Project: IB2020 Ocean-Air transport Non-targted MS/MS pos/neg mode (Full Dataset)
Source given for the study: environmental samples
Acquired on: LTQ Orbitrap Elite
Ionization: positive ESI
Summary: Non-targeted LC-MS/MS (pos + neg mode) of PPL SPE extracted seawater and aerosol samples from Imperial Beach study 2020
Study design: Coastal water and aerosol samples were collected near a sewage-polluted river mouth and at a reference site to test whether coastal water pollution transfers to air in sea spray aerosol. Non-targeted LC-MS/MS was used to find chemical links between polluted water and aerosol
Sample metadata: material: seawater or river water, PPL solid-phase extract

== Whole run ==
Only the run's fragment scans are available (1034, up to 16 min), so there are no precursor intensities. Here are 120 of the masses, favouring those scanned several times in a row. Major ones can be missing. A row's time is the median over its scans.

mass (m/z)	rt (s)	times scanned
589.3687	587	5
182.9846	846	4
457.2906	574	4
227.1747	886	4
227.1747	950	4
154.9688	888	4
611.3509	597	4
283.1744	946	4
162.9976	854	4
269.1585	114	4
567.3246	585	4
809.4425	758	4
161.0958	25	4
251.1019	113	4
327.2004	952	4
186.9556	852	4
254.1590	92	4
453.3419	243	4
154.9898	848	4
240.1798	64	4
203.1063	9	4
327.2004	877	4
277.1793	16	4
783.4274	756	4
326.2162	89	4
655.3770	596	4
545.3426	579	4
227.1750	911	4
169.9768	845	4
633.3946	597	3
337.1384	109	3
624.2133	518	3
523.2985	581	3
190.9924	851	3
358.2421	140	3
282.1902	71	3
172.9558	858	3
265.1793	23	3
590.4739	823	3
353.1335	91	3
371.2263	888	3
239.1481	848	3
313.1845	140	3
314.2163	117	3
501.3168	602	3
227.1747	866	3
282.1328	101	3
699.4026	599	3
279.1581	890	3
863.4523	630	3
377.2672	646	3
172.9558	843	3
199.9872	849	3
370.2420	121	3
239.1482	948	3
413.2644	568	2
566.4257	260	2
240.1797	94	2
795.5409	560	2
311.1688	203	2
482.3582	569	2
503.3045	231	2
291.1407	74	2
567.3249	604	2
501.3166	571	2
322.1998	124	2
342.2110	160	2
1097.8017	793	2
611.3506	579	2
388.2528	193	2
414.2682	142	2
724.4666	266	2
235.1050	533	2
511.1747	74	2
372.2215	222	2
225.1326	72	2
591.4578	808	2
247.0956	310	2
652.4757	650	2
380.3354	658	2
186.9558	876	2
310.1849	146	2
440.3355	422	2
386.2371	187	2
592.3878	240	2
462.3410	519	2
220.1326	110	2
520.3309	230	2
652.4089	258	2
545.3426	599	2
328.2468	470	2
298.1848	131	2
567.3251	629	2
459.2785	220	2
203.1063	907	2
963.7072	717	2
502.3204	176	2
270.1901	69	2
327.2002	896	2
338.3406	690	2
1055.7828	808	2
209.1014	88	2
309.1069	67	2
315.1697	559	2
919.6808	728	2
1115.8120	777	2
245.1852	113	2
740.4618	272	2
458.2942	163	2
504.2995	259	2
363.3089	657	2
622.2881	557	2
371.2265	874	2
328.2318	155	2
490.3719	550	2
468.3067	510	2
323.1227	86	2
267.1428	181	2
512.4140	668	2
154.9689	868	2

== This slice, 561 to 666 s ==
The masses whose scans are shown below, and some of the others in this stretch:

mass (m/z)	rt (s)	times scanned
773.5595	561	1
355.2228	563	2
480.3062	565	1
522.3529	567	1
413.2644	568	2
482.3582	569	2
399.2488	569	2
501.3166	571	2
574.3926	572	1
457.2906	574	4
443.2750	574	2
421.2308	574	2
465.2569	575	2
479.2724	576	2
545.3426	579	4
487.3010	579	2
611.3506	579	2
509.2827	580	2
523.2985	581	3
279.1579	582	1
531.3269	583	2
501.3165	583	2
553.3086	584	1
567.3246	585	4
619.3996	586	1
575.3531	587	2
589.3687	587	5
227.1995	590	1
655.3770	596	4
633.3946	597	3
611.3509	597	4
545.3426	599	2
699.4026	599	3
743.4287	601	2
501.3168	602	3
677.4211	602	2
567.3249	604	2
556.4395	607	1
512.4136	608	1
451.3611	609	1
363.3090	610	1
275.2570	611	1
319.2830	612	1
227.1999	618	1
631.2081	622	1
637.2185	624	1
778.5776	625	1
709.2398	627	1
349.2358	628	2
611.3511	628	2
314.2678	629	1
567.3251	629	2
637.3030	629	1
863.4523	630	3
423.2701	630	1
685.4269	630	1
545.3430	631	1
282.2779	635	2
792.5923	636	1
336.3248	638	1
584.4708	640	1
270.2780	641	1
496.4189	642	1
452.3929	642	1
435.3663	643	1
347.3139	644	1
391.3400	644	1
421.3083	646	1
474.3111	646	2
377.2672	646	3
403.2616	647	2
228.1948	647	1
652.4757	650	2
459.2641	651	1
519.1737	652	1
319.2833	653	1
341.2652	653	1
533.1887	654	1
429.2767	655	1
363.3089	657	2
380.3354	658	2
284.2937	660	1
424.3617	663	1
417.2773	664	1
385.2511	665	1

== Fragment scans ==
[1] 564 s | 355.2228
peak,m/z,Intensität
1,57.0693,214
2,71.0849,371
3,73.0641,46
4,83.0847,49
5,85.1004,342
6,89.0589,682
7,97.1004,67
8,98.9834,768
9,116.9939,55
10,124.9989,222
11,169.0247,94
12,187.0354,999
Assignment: Likely formula C16H35O6P ([M+H]+, ion C16H36O6P+). Estimated probability 0.99.
Chance of each structure for C16H35O6P [M+H]+:
2-(2-dodecoxyethoxy)ethyl dihydrogen phosphate, CCCCCCCCCCCCOCCOCCOP(=O)(O)O: 46%
none of these: 54%
Fragment ions:
57.0693: C4H9+
71.0849: C5H11+
73.0641: C4H9O+
83.0847: C6H11+
85.1004: C6H13+
89.0589: C4H9O2+
97.1004: C7H13+
98.9834: H4O4P+
124.9989: C2H6O4P+
169.0247: C4H10O5P+
187.0354: C4H12O6P+

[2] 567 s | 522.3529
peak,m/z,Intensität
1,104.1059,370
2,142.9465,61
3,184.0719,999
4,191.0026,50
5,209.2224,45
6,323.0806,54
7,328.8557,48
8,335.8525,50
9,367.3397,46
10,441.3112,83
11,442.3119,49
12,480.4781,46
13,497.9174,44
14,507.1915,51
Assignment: Fragments are those of a lysophosphatidylcholine. Mass fits LPC 18:1, C26H52NO7P, as [M+H]+.
Fragment ions:
104.1059: C5H14NO+
184.0719: C5H15NO4P+
441.3112: C25H46O4P+

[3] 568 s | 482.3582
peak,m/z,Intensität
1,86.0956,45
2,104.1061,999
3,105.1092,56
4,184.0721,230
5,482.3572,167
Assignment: C24H52NO6P, seen as [M+H]+: LPC O-16:0.
Fragment ions:
86.0956: C5H12N+
104.1061: C5H14NO+
184.0721: C5H15NO4P+
482.3572: C24H53NO6P+ precursor

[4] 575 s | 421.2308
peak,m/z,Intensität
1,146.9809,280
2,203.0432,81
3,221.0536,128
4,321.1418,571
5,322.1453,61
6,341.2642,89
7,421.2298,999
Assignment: Likely formula C18H39O7P ([M+Na]+, ion C18H39NaO7P+). Estimated probability 0.99. Likely class: Organic phosphoric acids and derivatives.
Chance of each structure for C18H39O7P [M+Na]+:
Tri(butoxyethyl)phosphate, CCCCOCCOP(=O)(OCCOCCCC)OCCOCCCC: 17%
none of these: 83%
Fragment ions:
146.9809: C2H5NaO4P+
203.0432: C6H13NaO4P+
221.0536: C6H15NaO5P+
321.1418: C12H27NaO6P+
341.2642: C18H38NaO4+
421.2298: C18H39NaO7P+ precursor

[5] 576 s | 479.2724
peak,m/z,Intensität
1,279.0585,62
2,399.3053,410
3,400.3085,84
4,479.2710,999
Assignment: Likely formula C21H45O8P ([M+Na]+, ion C21H45NaO8P+). Estimated probability 0.94.
Chance of each structure for C21H45O8P [M+Na]+:
CCCCCCCCCCCCCOCCOCCOCCOCCOP(=O)(O)O: 45%
CC(C)CCCCCCCCCCOCCOCCOCCOCCOP(=O)(O)O (in silico): 6%
none of these: 49%
Fragment ions:
279.0585: C8H17NaO7P+
399.3053: C21H44NaO5+
479.2710: C21H45NaO8P+ precursor

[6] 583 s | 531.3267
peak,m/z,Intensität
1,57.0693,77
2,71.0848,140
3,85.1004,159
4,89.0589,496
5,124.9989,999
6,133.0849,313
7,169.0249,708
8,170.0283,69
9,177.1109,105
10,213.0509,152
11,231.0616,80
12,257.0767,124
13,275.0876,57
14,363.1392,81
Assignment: Likely formula C24H51O10P ([M+H]+, ion C24H52O10P+). Estimated probability 0.97.
Chance of each structure for C24H51O10P [M+H]+:
CCCCCCCCCCCCOCCOCCOCCOCCOCCOCCOP(=O)(O)O (in silico): 21%
none of these: 79%
Fragment ions:
57.0693: C4H9+
71.0848: C5H11+
85.1004: C6H13+
89.0589: C4H9O2+
124.9989: C2H6O4P+
133.0849: C6H13O3+
169.0249: C4H10O5P+
177.1109: C8H17O4+
213.0509: C6H14O6P+
231.0616: C6H16O7P+
257.0767: C8H18O7P+
275.0876: C8H20O8P+
363.1392: C12H28O10P+

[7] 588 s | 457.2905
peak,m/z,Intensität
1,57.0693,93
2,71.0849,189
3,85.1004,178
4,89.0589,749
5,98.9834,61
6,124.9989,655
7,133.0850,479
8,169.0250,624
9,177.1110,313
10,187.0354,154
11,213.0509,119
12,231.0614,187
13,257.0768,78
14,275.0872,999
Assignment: Elutes with scan 5, and the two masses fit one molecule, C21H45O8P, as [M+Na]+ there and [M+H]+ here. Tentatively CCCCCCCCCCCCCOCCOCCOCCOCCOP(=O)(O)O or a related isomer (C21H45O8P, [M+H]+). Estimated probability 0.51. Likely class: Organic phosphoric acids and derivatives.
Chance of each structure for C21H45O8P [M+H]+:
CCCCCCCCCCCCCOCCOCCOCCOCCOP(=O)(O)O: 32%
CC(C)CCCCCCCCCCOCCOCCOCCOCCOP(=O)(O)O (in silico): 3%
none of these: 65%
Fragment ions:
57.0693: C4H9+
71.0849: C5H11+
85.1004: C6H13+
89.0589: C4H9O2+
98.9834: H4O4P+
124.9989: C2H6O4P+
133.0850: C6H13O3+
169.0250: C4H10O5P+
177.1110: C8H17O4+
187.0354: C4H12O6P+
213.0509: C6H14O6P+
231.0614: C6H16O7P+
257.0768: C8H18O7P+
275.0872: C8H20O8P+

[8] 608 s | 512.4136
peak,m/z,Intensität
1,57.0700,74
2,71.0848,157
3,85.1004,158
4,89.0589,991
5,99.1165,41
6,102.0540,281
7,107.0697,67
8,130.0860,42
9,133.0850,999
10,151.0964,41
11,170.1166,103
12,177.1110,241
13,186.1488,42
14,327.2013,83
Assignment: Ion formula C26H58NO8+; adduct and structure open. Estimated probability 0.99. Likely class: Organooxygen compounds.
Fragment ions:
57.0700: C4H9+
71.0848: C5H11+
85.1004: C6H13+
89.0589: C4H9O2+
99.1165: C7H15+
107.0697: C4H11O3+
133.0850: C6H13O3+
151.0964: C6H15O4+
170.1166: C9H16NO2+
177.1110: C8H17O4+

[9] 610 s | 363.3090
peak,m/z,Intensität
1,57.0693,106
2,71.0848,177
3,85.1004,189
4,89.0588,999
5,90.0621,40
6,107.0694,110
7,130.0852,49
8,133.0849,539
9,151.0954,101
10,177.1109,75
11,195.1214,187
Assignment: Level 3: C20H42O5 | [M+H]+ | 3,6,9,12-Tetraoxatetracosan-1-ol or isomer | CCCCCCCCCCCCOCCOCCOCCOCCO Chain isomers are possible.
Fragment ions:
57.0693: C4H9+
71.0848: C5H11+
85.1004: C6H13+
107.0694: C4H11O3+
151.0954: C6H15O4+
195.1214: C8H19O5+

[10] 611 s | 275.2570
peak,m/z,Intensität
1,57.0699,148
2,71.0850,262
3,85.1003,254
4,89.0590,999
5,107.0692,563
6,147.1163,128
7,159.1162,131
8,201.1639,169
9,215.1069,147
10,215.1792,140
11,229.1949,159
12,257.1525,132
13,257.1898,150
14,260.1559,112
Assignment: Tentatively 2-(2-dodecoxyethoxy)ethanol, CCCCCCCCCCCCOCCOCCO or a related isomer (C16H34O3, [M+H]+). Estimated probability 0.52.
Fragment ions:
57.0699: C4H9+
71.0850: C5H11+
85.1003: C6H13+
107.0692: C4H11O3+

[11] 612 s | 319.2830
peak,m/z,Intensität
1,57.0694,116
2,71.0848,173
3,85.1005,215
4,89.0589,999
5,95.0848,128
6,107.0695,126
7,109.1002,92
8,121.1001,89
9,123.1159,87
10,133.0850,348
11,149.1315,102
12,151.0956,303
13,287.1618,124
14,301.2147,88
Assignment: Tentatively Triethylene Glycol Monododecyl Ether, CCCCCCCCCCCCOCCOCCOCCO or a related isomer (C18H38O4, [M+H]+). Estimated probability 0.70. Likely class: Organooxygen compounds.
Chance of each structure for C18H38O4 [M+H]+:
Triethylene Glycol Monododecyl Ether, CCCCCCCCCCCCOCCOCCOCCO: 28%
none of these: 72%
Fragment ions:
57.0694: C4H9+
71.0848: C5H11+
85.1005: C6H13+
95.0848: C7H11+
107.0695: C4H11O3+
109.1002: C8H13+
121.1001: C9H13+
123.1159: C9H15+
149.1315: C11H17+
151.0956: C6H15O4+

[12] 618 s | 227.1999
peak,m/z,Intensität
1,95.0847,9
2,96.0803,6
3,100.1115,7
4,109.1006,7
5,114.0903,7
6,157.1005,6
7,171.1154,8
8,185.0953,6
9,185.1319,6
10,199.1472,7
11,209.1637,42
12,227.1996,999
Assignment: Ion formula probably C14H27O2+. This scan alone may not settle the call.

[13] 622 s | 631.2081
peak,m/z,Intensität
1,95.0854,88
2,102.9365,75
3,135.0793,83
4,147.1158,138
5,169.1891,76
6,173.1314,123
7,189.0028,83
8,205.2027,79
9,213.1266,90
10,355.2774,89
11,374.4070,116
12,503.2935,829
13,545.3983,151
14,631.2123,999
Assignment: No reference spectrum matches. Formula: undetermined. By mass alone: 173.1314 C13H17+, 147.1158 C11H15+, 135.0793 C9H11O+, 95.0854 C7H11+.

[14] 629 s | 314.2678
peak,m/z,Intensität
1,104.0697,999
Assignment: Ion formula C18H36NO3+; adduct and structure open. Estimated probability 1.00.
Fragment ions:
104.0697: C4H10NO2+

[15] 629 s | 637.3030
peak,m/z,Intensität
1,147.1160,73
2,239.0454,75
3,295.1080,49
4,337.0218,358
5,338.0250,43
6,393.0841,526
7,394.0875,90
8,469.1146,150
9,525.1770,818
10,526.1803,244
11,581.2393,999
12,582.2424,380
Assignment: Ion formula probably C33H51O8P2+. Estimated probability 0.58.
Chance of each structure for C33H50O8P2 [M+H]+:
CC(C)(C)c1ccc(OP2(=O)OCC3(CO2)COP(=O)(Oc2ccc(C(C)(C)C)cc2C(C)(C)C)OC3)c(C(C)(C)C)c1: 47%
none of these: 53%
Fragment ions:
147.1160: C11H15+
239.0454: C11H12O4P+
295.1080: C15H20O4P+
337.0218: C11H15O8P2+
393.0841: C15H23O8P2+
469.1146: C21H27O8P2+
525.1770: C25H35O8P2+
581.2393: C29H43O8P2+

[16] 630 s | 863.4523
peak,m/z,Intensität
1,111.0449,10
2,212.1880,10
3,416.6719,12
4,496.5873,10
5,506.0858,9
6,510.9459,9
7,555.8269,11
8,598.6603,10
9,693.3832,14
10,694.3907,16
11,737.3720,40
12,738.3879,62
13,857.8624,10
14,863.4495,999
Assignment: Ion formula probably C47H68NaO13+. This ion alone may not settle the call.

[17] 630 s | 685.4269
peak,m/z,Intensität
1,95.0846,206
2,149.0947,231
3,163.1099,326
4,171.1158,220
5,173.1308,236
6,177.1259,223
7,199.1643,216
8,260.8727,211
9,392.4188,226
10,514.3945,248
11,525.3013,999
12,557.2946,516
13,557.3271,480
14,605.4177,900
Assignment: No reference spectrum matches. Formula: undetermined. By mass alone: 173.1308 C13H17+, 171.1158 C13H15+, 149.0947 C10H13O+, 95.0846 C7H11+.

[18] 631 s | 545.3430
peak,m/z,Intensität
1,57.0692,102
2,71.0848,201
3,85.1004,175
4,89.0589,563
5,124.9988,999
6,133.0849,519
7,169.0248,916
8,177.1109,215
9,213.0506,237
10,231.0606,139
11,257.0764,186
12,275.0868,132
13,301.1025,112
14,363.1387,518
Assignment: Tentatively CCCCCCCCCCCCCOCCOCCOCCOCCOCCOCCOP(=O)(O)O or a related isomer (C25H53O10P, [M+H]+). Estimated probability 0.51.
Chance of each structure for C25H53O10P [M+H]+:
CCCCCCCCCCCCCOCCOCCOCCOCCOCCOCCOP(=O)(O)O: 18%
CC(C)CCCCCCCCCCOCCOCCOCCOCCOCCOCCOP(=O)(O)O: 8%
none of these: 74%
Fragment ions:
57.0692: C4H9+
71.0848: C5H11+
85.1004: C6H13+
89.0589: C4H9O2+
124.9988: C2H6O4P+
133.0849: C6H13O3+
169.0248: C4H10O5P+
177.1109: C8H17O4+
213.0506: C6H14O6P+
231.0606: C6H16O7P+
257.0764: C8H18O7P+
275.0868: C8H20O8P+
301.1025: C10H22O8P+
363.1387: C12H28O10P+

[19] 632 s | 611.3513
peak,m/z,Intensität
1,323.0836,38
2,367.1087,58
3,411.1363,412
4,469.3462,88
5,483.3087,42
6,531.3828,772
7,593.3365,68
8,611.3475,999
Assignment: Ion formula probably C27H57NaO11P+. Estimated probability 0.60.
Chance of each structure for C27H57O11P [M+Na]+:
CCCCCCCCCCCCCOCCOCCOCCOCCOCCOCCOCCOP(=O)(O)O (in silico): 14%
none of these: 86%
Fragment ions:
411.1363: C14H29NaO10P+
469.3462: C25H50NaO6+
531.3828: C27H56NaO8+
593.3365: C27H55NaO10P+
611.3475: C27H57NaO11P+ precursor

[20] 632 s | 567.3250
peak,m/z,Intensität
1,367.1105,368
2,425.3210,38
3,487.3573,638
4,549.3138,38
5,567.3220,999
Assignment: Appears at about the same time as scan 18, and the two masses fit one molecule, C25H53O10P, as [M+H]+ there and [M+Na]+ here. So this ion is probably C25H53NaO10P+.
Chance of each structure for C25H53O10P [M+Na]+:
CCCCCCCCCCCCCOCCOCCOCCOCCOCCOCCOP(=O)(O)O: 33%
CC(C)CCCCCCCCCCOCCOCCOCCOCCOCCOCCOP(=O)(O)O: 5%
none of these: 62%
Fragment ions:
367.1105: C12H25NaO9P+
425.3210: C23H46NaO5+
487.3573: C25H52NaO7+
549.3138: C25H51NaO9P+
567.3220: C25H53NaO10P+ precursor

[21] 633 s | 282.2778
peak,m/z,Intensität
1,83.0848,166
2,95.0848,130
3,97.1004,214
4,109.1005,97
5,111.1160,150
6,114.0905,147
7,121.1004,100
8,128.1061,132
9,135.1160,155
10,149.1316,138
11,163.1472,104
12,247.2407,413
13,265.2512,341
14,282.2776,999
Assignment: A weak lead: FA 18:1 amide, C18H35NO, [M+H]+. Estimated probability 0.51.
Fragment ions:
83.0848: C6H11+
95.0848: C7H11+
97.1004: C7H13+
109.1005: C8H13+
111.1160: C8H15+
114.0905: C6H12NO+
121.1004: C9H13+
128.1061: C7H14NO+
135.1160: C10H15+
149.1316: C11H17+
247.2407: C18H31+
265.2512: C18H33O+
282.2776: C18H36NO+ precursor

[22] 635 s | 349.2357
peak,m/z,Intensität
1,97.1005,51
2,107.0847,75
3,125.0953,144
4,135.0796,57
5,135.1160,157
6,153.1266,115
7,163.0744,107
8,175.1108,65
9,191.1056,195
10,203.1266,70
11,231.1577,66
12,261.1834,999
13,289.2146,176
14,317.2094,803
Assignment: Likely formula C21H32O4 ([M+H]+, ion C21H33O4+). Estimated probability 0.89.
Fragment ions:
97.1005: C7H13+
107.0847: C8H11+
125.0953: C8H13O+
135.0796: C9H11O+
135.1160: C10H15+
153.1266: C10H17O+
163.0744: C10H11O2+
175.1108: C12H15O+
191.1056: C12H15O2+
203.1266: C10H19O4+
231.1577: C12H23O4+
261.1834: C17H25O2+
289.2146: C19H29O2+
317.2094: C20H29O3+

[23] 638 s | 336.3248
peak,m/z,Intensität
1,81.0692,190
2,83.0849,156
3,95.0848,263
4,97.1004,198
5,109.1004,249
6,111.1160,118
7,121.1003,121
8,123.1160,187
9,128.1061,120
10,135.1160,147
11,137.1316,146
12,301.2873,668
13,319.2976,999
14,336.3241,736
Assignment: Ion formula C22H42NO+; adduct and structure open. Estimated probability 0.99.
Fragment ions:
81.0692: C6H9+
83.0849: C6H11+
95.0848: C7H11+
97.1004: C7H13+
109.1004: C8H13+
111.1160: C8H15+
121.1003: C9H13+
123.1160: C9H15+
128.1061: C7H14NO+
135.1160: C10H15+
137.1316: C10H17+
301.2873: C22H37+
319.2976: C22H39O+
336.3241: C22H42NO+ precursor

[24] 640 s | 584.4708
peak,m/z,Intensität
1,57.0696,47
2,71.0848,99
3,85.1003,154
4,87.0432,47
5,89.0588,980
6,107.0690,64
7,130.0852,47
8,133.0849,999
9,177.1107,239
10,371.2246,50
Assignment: Tentatively CCCCCCCCCCCCCCOCCOCCOCCOCCOCCOCCOCCOCCO or a related isomer (C30H62O9, [M+NH4]+). Estimated probability 0.63. Likely class: Organooxygen compounds.
Fragment ions:
57.0696: C4H9+
71.0848: C5H11+
85.1003: C6H13+
87.0432: C4H7O2+
89.0588: C4H9O2+
107.0690: C4H11O3+
133.0849: C6H13O3+
177.1107: C8H17O4+
371.2246: C16H35O9+

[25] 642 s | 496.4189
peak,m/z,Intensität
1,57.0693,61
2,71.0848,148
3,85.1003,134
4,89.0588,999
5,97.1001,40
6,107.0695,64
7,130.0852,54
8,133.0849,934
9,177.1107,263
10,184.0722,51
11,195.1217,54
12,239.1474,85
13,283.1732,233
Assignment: Likely formula C26H54O7 ([M+NH4]+, ion C26H58NO7+). Estimated probability 0.89.
Fragment ions:
57.0693: C4H9+
71.0848: C5H11+
85.1003: C6H13+
97.1001: C7H13+
107.0695: C4H11O3+
195.1217: C8H19O5+
239.1474: C10H23O6+
283.1732: C12H27O7+

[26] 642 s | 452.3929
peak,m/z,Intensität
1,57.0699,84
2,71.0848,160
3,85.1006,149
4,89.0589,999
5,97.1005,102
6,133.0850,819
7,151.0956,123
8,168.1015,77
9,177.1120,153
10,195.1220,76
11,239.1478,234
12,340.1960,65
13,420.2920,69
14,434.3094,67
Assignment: Tentatively CCCCCCCCCCCCCCOCCOCCOCCOCCOCCO or a related isomer (C24H50O6, [M+NH4]+). Estimated probability 0.50.
Fragment ions:
57.0699: C4H9+
71.0848: C5H11+
85.1006: C6H13+
97.1005: C7H13+
151.0956: C6H15O4+
168.1015: C9H14NO2+
195.1220: C8H19O5+
239.1478: C10H23O6+

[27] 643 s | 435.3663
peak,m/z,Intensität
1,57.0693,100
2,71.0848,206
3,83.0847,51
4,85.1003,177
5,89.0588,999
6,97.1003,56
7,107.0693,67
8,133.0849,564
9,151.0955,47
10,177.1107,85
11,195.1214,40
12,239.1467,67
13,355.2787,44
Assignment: Elutes with scan 26, and the two masses fit one molecule, C24H50O6, as [M+NH4]+ there and [M+H]+ here. Tentatively CCCCCCCCCCCCCCOCCOCCOCCOCCOCCO or a related isomer (C24H50O6, [M+H]+). Estimated probability 0.53.
Fragment ions:
57.0693: C4H9+
71.0848: C5H11+
83.0847: C6H11+
85.1003: C6H13+
97.1003: C7H13+
107.0693: C4H11O3+
151.0955: C6H15O4+
195.1214: C8H19O5+
239.1467: C10H23O6+

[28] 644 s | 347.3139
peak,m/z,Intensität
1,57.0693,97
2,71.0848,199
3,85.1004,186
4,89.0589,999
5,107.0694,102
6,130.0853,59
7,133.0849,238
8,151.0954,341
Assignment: [M+H]+ of C20H42O4; probably 2-[2-(2-tetradecoxyethoxy)ethoxy]ethanol, CCCCCCCCCCCCCCOCCOCCOCCO or a near isomer. Estimated probability 0.71.
Fragment ions:
57.0693: C4H9+
71.0848: C5H11+
85.1004: C6H13+
107.0694: C4H11O3+
151.0954: C6H15O4+

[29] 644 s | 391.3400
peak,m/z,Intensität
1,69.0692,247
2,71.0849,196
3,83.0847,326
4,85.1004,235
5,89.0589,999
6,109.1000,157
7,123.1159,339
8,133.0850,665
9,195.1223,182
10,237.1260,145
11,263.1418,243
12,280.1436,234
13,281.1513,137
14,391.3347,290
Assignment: Likely formula C22H46O5 ([M+H]+, ion C22H47O5+). Estimated probability 0.94.
Chance of each structure for C22H46O5 [M+H]+:
2-[2-[2-(2-tetradecoxyethoxy)ethoxy]ethoxy]ethanol, CCCCCCCCCCCCCCOCCOCCOCCOCCO: 35%
none of these: 65%
Fragment ions:
69.0692: C5H9+
71.0849: C5H11+
83.0847: C6H11+
85.1004: C6H13+
109.1000: C8H13+
123.1159: C9H15+
391.3347: C22H47O5+ precursor

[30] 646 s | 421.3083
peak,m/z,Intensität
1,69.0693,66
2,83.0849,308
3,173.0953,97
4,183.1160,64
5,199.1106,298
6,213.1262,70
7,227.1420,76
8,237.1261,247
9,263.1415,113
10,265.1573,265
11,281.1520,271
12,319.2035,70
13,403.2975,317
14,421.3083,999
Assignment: Ion formula C29H41O2+; adduct and structure open. Estimated probability 0.94.
Fragment ions:
69.0693: C5H9+
83.0849: C6H11+
173.0953: C12H13O+
183.1160: C14H15+
199.1106: C14H15O+
213.1262: C15H17O+
227.1420: C16H19O+
237.1261: C17H17O+
263.1415: C19H19O+
265.1573: C19H21O+
281.1520: C19H21O2+
319.2035: C23H27O+
403.2975: C29H39O+
421.3083: C29H41O2+ precursor

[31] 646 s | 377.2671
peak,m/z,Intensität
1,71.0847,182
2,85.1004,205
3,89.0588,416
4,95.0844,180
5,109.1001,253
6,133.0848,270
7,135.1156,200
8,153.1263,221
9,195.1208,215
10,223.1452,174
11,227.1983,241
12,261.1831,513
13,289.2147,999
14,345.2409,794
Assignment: Likely formula C23H36O4 ([M+H]+, ion C23H37O4+). Estimated probability 0.82.
Fragment ions:
71.0847: C5H11+
85.1004: C6H13+
95.0844: C7H11+
109.1001: C8H13+
135.1156: C10H15+
153.1263: C10H17O+
227.1983: C14H27O2+
261.1831: C17H25O2+
289.2147: C19H29O2+
345.2409: C22H33O3+

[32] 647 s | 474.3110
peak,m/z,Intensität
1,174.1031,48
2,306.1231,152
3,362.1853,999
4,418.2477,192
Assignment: Ion formula probably C28H45NO3P+. Estimated probability 0.72.
Chance of each structure for C28H44NO3P [M+H]+:
CC(C)(C)c1ccc(OP(N)(=O)Oc2ccc(C(C)(C)C)cc2C(C)(C)C)c(C(C)(C)C)c1 (in silico): 18%
none of these: 82%
Fragment ions:
306.1231: C16H21NO3P+
362.1853: C20H29NO3P+
418.2477: C24H37NO3P+

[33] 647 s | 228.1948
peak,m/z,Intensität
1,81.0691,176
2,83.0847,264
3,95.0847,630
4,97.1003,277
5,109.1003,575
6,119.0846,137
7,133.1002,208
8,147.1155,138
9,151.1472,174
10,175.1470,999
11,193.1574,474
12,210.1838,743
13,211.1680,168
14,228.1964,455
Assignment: Ion formula C13H26NO2+; adduct and structure open. Estimated probability 1.00.
Fragment ions:
81.0691: C6H9+
83.0847: C6H11+
95.0847: C7H11+
97.1003: C7H13+
109.1003: C8H13+
119.0846: C9H11+
133.1002: C10H13+
147.1155: C11H15+
151.1472: C11H19+
175.1470: C13H19+
193.1574: C13H21O+
210.1838: C13H24NO+
211.1680: C13H23O2+
228.1964: C13H26NO2+ precursor

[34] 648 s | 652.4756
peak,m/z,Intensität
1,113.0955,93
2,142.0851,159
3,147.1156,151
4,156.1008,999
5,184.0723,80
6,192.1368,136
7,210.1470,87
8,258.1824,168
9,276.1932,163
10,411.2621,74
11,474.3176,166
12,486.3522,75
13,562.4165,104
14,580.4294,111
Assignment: Ion formula probably C37H66NO8+. Estimated probability 0.81.
Fragment ions:
113.0955: C7H13O+
142.0851: C7H12NO2+
147.1156: C11H15+
156.1008: C8H14NO2+
192.1368: C12H18NO+
210.1470: C12H20NO2+
276.1932: C17H26NO2+
580.4294: C34H60O7+•

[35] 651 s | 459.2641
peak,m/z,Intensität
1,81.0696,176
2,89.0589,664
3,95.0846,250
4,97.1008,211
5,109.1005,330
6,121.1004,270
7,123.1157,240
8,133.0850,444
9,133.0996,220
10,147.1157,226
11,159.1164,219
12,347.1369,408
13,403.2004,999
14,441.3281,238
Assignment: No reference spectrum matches. Formula: undetermined. Precursor loses C4H8 to 403.2004. By mass alone: 147.1157 C11H15+, 133.0850 C6H13O3+, 123.1157 C9H15+, 121.1004 C9H13+, 109.1005 C8H13+, 97.1008 C7H13+, 95.0846 C7H11+, 89.0589 C4H9O2+, 81.0696 C6H9+. Possible markers: 133.0850 (polyethylene glycol unit), 89.0589 (polyethylene glycol unit).

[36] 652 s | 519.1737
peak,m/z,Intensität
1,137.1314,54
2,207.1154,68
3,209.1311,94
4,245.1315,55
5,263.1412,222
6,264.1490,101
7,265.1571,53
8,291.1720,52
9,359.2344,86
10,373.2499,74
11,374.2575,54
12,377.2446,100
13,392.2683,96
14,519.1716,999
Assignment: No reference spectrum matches. Formula: undetermined. By mass alone: 137.1314 C10H17+.

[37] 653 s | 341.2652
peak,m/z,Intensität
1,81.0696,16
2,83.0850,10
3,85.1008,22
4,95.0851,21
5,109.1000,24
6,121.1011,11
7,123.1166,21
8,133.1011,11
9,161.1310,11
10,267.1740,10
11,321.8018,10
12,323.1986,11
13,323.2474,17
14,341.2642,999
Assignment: [M+Na]+ of C18H38O4; probably Triethylene Glycol Monododecyl Ether, CCCCCCCCCCCCOCCOCCOCCO or a near isomer. This ion alone may not settle the call. Estimated probability 0.72.
Fragment ions:
81.0696: C6H9+
83.0850: C6H11+
85.1008: C6H13+
95.0851: C7H11+
109.1000: C8H13+
121.1011: C9H13+
123.1166: C9H15+
133.1011: C10H13+
161.1310: C12H17+
341.2642: C18H38NaO4+ precursor

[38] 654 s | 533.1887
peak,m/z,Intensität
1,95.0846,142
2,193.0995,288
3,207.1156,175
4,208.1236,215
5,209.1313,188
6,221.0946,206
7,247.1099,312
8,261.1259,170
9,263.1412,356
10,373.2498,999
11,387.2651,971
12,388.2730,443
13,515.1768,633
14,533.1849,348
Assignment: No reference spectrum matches. Formula: undetermined. Precursor loses H2O to 515.1768. By mass alone: 95.0846 C7H11+.

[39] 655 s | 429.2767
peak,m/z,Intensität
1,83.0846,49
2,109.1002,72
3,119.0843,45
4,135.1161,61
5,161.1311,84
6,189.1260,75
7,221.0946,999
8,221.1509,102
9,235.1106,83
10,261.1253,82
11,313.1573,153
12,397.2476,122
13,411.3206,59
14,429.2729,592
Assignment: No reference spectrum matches. Ranked ion formulas (unconfirmed): C30H37O2+, score 0.78. Assuming C30H37O2+: assigned product ions: 313.1573 C23H21O+, 261.1253 C19H17O+, 235.1106 C17H15O+, 221.0946 C16H13O+, 189.1260 C13H17O+, 161.1311 C12H17+, 135.1161 C10H15+, 119.0843 C9H11+, 109.1002 C8H13+, 83.0846 C6H11+.

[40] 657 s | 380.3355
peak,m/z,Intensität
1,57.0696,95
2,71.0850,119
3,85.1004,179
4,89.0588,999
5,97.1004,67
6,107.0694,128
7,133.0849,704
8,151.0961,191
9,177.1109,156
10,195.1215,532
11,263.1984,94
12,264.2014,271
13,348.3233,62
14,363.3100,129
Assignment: Tentatively 3,6,9,12-Tetraoxatetracosan-1-ol, CCCCCCCCCCCCOCCOCCOCCOCCO or a related isomer (C20H42O5, [M+NH4]+). Estimated probability 0.68. Likely class: Organooxygen compounds.
Fragment ions:
57.0696: C4H9+
71.0850: C5H11+
85.1004: C6H13+
97.1004: C7H13+
107.0694: C4H11O3+
151.0961: C6H15O4+
195.1215: C8H19O5+

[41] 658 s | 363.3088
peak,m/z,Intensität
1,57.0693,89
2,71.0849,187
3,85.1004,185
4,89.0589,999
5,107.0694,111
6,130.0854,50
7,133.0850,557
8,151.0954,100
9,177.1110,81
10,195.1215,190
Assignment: Tentatively 3,6,9,12-Tetraoxatetracosan-1-ol, CCCCCCCCCCCCOCCOCCOCCOCCO or a related isomer (C20H42O5, [M+H]+). Estimated probability 0.66.
Fragment ions:
57.0693: C4H9+
71.0849: C5H11+
85.1004: C6H13+
107.0694: C4H11O3+
151.0954: C6H15O4+
195.1215: C8H19O5+

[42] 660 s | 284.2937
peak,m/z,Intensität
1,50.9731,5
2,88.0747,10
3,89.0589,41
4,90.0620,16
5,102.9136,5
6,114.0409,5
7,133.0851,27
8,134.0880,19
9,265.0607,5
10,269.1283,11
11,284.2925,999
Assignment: Ion formula C18H38NO+; adduct and structure open. This scan alone may not settle the call.

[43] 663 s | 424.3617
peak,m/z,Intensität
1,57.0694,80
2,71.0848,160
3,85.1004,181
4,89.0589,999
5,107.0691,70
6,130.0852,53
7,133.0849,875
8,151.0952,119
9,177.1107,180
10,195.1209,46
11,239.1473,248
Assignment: Tentatively Laureth-5, CCCCCCCCCCCCOCCOCCOCCOCCOCCO or a related isomer (C22H46O6, [M+NH4]+). Estimated probability 0.68. Likely class: Organooxygen compounds.
Fragment ions:
57.0694: C4H9+
71.0848: C5H11+
85.1004: C6H13+
107.0691: C4H11O3+
151.0952: C6H15O4+
195.1209: C8H19O5+
239.1473: C10H23O6+

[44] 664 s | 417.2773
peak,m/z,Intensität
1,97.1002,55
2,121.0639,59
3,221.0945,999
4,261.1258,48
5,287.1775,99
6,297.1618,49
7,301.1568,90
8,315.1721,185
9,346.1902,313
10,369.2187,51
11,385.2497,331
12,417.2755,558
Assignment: Precursor ion composition C29H37O2+; no structure assigned.
Fragment ions:
97.1002: C7H13+
121.0639: C8H9O+
221.0945: C16H13O+
261.1258: C19H17O+
287.1775: C22H23+
301.1568: C22H21O+
315.1721: C23H23O+
346.1902: C24H26O2+•
369.2187: C27H29O+
385.2497: C28H33O+
417.2755: C29H37O2+ precursor

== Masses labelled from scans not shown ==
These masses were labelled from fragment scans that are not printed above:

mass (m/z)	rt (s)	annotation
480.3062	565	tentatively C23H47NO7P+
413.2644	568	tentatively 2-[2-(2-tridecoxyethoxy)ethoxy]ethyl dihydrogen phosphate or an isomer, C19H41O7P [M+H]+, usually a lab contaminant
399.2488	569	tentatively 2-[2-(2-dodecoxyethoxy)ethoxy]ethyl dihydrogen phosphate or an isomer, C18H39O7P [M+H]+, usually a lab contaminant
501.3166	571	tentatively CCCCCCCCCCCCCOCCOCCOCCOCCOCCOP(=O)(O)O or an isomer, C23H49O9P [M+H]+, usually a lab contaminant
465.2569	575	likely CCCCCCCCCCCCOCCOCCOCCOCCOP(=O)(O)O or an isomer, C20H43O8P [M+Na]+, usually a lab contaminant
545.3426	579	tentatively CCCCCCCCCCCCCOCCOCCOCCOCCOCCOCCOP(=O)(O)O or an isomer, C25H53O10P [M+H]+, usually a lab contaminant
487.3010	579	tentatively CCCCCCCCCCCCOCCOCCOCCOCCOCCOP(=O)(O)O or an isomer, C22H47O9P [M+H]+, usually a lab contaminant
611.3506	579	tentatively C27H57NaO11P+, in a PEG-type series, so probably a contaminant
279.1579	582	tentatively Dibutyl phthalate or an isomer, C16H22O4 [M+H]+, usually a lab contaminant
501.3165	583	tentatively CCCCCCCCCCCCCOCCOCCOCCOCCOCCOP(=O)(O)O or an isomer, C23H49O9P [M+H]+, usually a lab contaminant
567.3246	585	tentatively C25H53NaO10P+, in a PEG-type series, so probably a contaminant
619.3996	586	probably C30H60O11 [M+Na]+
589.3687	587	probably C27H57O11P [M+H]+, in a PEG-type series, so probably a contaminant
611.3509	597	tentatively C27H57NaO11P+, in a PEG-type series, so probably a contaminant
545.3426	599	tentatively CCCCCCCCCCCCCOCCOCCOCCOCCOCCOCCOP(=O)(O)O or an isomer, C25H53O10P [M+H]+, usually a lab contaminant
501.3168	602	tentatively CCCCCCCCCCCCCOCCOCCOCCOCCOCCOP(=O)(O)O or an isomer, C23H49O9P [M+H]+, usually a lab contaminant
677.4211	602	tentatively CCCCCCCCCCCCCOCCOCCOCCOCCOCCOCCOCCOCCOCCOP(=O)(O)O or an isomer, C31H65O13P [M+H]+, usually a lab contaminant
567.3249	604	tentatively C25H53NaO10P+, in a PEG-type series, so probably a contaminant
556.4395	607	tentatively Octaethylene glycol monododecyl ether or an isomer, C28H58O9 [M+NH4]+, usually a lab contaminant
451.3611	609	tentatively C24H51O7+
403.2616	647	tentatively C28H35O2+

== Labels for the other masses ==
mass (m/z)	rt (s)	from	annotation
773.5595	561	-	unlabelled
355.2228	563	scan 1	probably C16H35O6P [M+H]+, in a PEG-type series, so probably a contaminant
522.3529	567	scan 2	LPC 18:1, C26H52NO7P [M+H]+
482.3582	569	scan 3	putatively LPC O-16:0, C24H52NO6P [M+H]+
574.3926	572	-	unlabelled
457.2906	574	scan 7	tentatively CCCCCCCCCCCCCOCCOCCOCCOCCOP(=O)(O)O or an isomer, C21H45O8P [M+H]+, usually a lab contaminant
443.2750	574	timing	probably [M+H]+ of the molecule that gives 465.2569 (likely CCCCCCCCCCCCOCCOCCOCCOCCOP(=O)(O)O or an isomer), usually a lab contaminant
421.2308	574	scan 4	probably C18H39O7P [M+Na]+
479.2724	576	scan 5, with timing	probably [M+Na]+ of the molecule that gives 457.2906 (tentatively CCCCCCCCCCCCCOCCOCCOCCOCCOP(=O)(O)O or an isomer), usually a lab contaminant
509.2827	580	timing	probably [M+Na]+ of the molecule that gives 487.3010 (tentatively CCCCCCCCCCCCOCCOCCOCCOCCOCCOP(=O)(O)O or an isomer), usually a lab contaminant
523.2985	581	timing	probably [M+Na]+ of the molecule that gives 501.3165 (tentatively CCCCCCCCCCCCCOCCOCCOCCOCCOCCOP(=O)(O)O or an isomer), usually a lab contaminant
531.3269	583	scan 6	probably C24H51O10P [M+H]+, in a PEG-type series, so probably a contaminant
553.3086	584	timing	probably [M+Na]+ of the molecule that gives 531.3269 (C24H51O10P), in a PEG-type series, so probably a contaminant
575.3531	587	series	probably an ethoxylated polymer, one of a series with steps of C2H4O
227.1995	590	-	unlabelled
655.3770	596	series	probably an ethoxylated polymer, one of a series with steps of C2H4O
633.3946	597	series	probably an ethoxylated polymer, one of a series with steps of C2H4O
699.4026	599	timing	probably [M+Na]+ of the molecule that gives 677.4211 (C31H65O13P), usually a lab contaminant
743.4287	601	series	probably an ethoxylated polymer, one of a series with steps of C2H4O
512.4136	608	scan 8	C26H58NO8+
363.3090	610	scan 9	tentatively 3,6,9,12-Tetraoxatetracosan-1-ol or an isomer, C20H42O5 [M+H]+, usually a lab contaminant
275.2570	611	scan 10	tentatively 2-(2-dodecoxyethoxy)ethanol or an isomer, C16H34O3 [M+H]+, usually a lab contaminant
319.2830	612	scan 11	tentatively Triethylene Glycol Monododecyl Ether or an isomer, C18H38O4 [M+H]+, usually a lab contaminant
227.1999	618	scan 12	tentatively C14H27O2+
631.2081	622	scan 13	unlabelled
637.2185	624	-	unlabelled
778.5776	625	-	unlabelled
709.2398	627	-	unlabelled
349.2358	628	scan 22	probably C21H32O4 [M+H]+
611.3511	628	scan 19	tentatively C27H57NaO11P+, in a PEG-type series, so probably a contaminant
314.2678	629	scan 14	C18H36NO3+
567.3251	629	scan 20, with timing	probably [M+Na]+ of the molecule that gives 545.3430 (tentatively CCCCCCCCCCCCCOCCOCCOCCOCCOCCOCCOP(=O)(O)O or an isomer), usually a lab contaminant
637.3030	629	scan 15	tentatively C33H51O8P2+
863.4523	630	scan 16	tentatively C47H68NaO13+
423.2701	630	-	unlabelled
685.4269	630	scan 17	unlabelled
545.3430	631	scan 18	tentatively CCCCCCCCCCCCCOCCOCCOCCOCCOCCOCCOP(=O)(O)O or an isomer, C25H53O10P [M+H]+, usually a lab contaminant
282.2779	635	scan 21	tentatively FA 18:1 amide, C18H35NO [M+H]+, usually a lab contaminant
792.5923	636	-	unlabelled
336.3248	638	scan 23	C22H42NO+
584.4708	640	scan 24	tentatively CCCCCCCCCCCCCCOCCOCCOCCOCCOCCOCCOCCOCCO or an isomer, C30H62O9 [M+NH4]+, usually a lab contaminant
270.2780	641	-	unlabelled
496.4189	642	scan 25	probably C26H54O7 [M+NH4]+
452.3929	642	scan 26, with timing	probably [M+NH4]+ of the molecule that gives 435.3663 (tentatively CCCCCCCCCCCCCCOCCOCCOCCOCCOCCO or an isomer), usually a lab contaminant
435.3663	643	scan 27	tentatively CCCCCCCCCCCCCCOCCOCCOCCOCCOCCO or an isomer, C24H50O6 [M+H]+, usually a lab contaminant
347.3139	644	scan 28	likely 2-[2-(2-tetradecoxyethoxy)ethoxy]ethanol or an isomer, C20H42O4 [M+H]+, usually a lab contaminant
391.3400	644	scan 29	probably C22H46O5 [M+H]+
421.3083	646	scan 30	C29H41O2+
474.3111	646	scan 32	tentatively C28H45NO3P+
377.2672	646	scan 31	probably C23H36O4 [M+H]+
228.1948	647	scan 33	C13H26NO2+
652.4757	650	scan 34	tentatively C37H66NO8+
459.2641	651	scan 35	unlabelled
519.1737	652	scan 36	unlabelled
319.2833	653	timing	probably [M+H]+ of the molecule that gives 341.2652 (likely Triethylene Glycol Monododecyl Ether or an isomer), usually a lab contaminant
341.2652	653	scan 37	likely Triethylene Glycol Monododecyl Ether or an isomer, C18H38O4 [M+Na]+, usually a lab contaminant
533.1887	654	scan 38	unlabelled
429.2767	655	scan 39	unlabelled
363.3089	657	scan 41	tentatively 3,6,9,12-Tetraoxatetracosan-1-ol or an isomer, C20H42O5 [M+H]+, usually a lab contaminant
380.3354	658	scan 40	tentatively 3,6,9,12-Tetraoxatetracosan-1-ol or an isomer, C20H42O5 [M+NH4]+, usually a lab contaminant
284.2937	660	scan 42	probably C18H38NO+
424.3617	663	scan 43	tentatively Laureth-5 or an isomer, C22H46O6 [M+NH4]+, usually a lab contaminant
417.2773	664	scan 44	C29H37O2+
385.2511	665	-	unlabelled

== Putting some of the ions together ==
- At 574 s, 2 masses probably come from one molecule, tentatively CCCCCCCCCCCCCOCCOCCOCCOCCOP(=O)(O)O or an isomer (C21H45O8P), usually a lab contaminant: 457.2906 [M+H]+ and 479.2724 [M+Na]+.
- At 575 s, 2 masses probably come from one molecule, likely CCCCCCCCCCCCOCCOCCOCCOCCOP(=O)(O)O or an isomer (C20H43O8P), usually a lab contaminant: 465.2569 [M+Na]+ and 443.2750 [M+H]+.
- At 579 s, 2 masses probably come from one molecule, tentatively CCCCCCCCCCCCOCCOCCOCCOCCOCCOP(=O)(O)O or an isomer (C22H47O9P), usually a lab contaminant: 487.3010 [M+H]+ and 509.2827 [M+Na]+.
- At 583 s, 2 masses probably come from one molecule, C24H51O10P, in a PEG-type series, so probably a contaminant: 531.3269 [M+H]+ and 553.3086 [M+Na]+.
- At 583 s, 2 masses probably come from one molecule, tentatively CCCCCCCCCCCCCOCCOCCOCCOCCOCCOP(=O)(O)O or an isomer (C23H49O9P), usually a lab contaminant: 501.3165 [M+H]+ and 523.2985 [M+Na]+.
- At 602 s, 2 masses probably come from one molecule, tentatively CCCCCCCCCCCCCOCCOCCOCCOCCOCCOCCOCCOCCOCCOP(=O)(O)O or an isomer (C31H65O13P), usually a lab contaminant: 677.4211 [M+H]+ and 699.4026 [M+Na]+.
- At 631 s, 2 masses probably come from one molecule, tentatively CCCCCCCCCCCCCOCCOCCOCCOCCOCCOCCOP(=O)(O)O or an isomer (C25H53O10P), usually a lab contaminant: 545.3430 [M+H]+ and 567.3251 [M+Na]+.
- At 643 s, 2 masses probably come from one molecule, tentatively CCCCCCCCCCCCCCOCCOCCOCCOCCOCCO or an isomer (C24H50O6), usually a lab contaminant: 435.3663 [M+H]+ and 452.3929 [M+NH4]+.
- At 653 s, 2 masses probably come from one molecule, likely Triethylene Glycol Monododecyl Ether or an isomer (C18H38O4), usually a lab contaminant: 341.2652 [M+Na]+ and 319.2833 [M+H]+.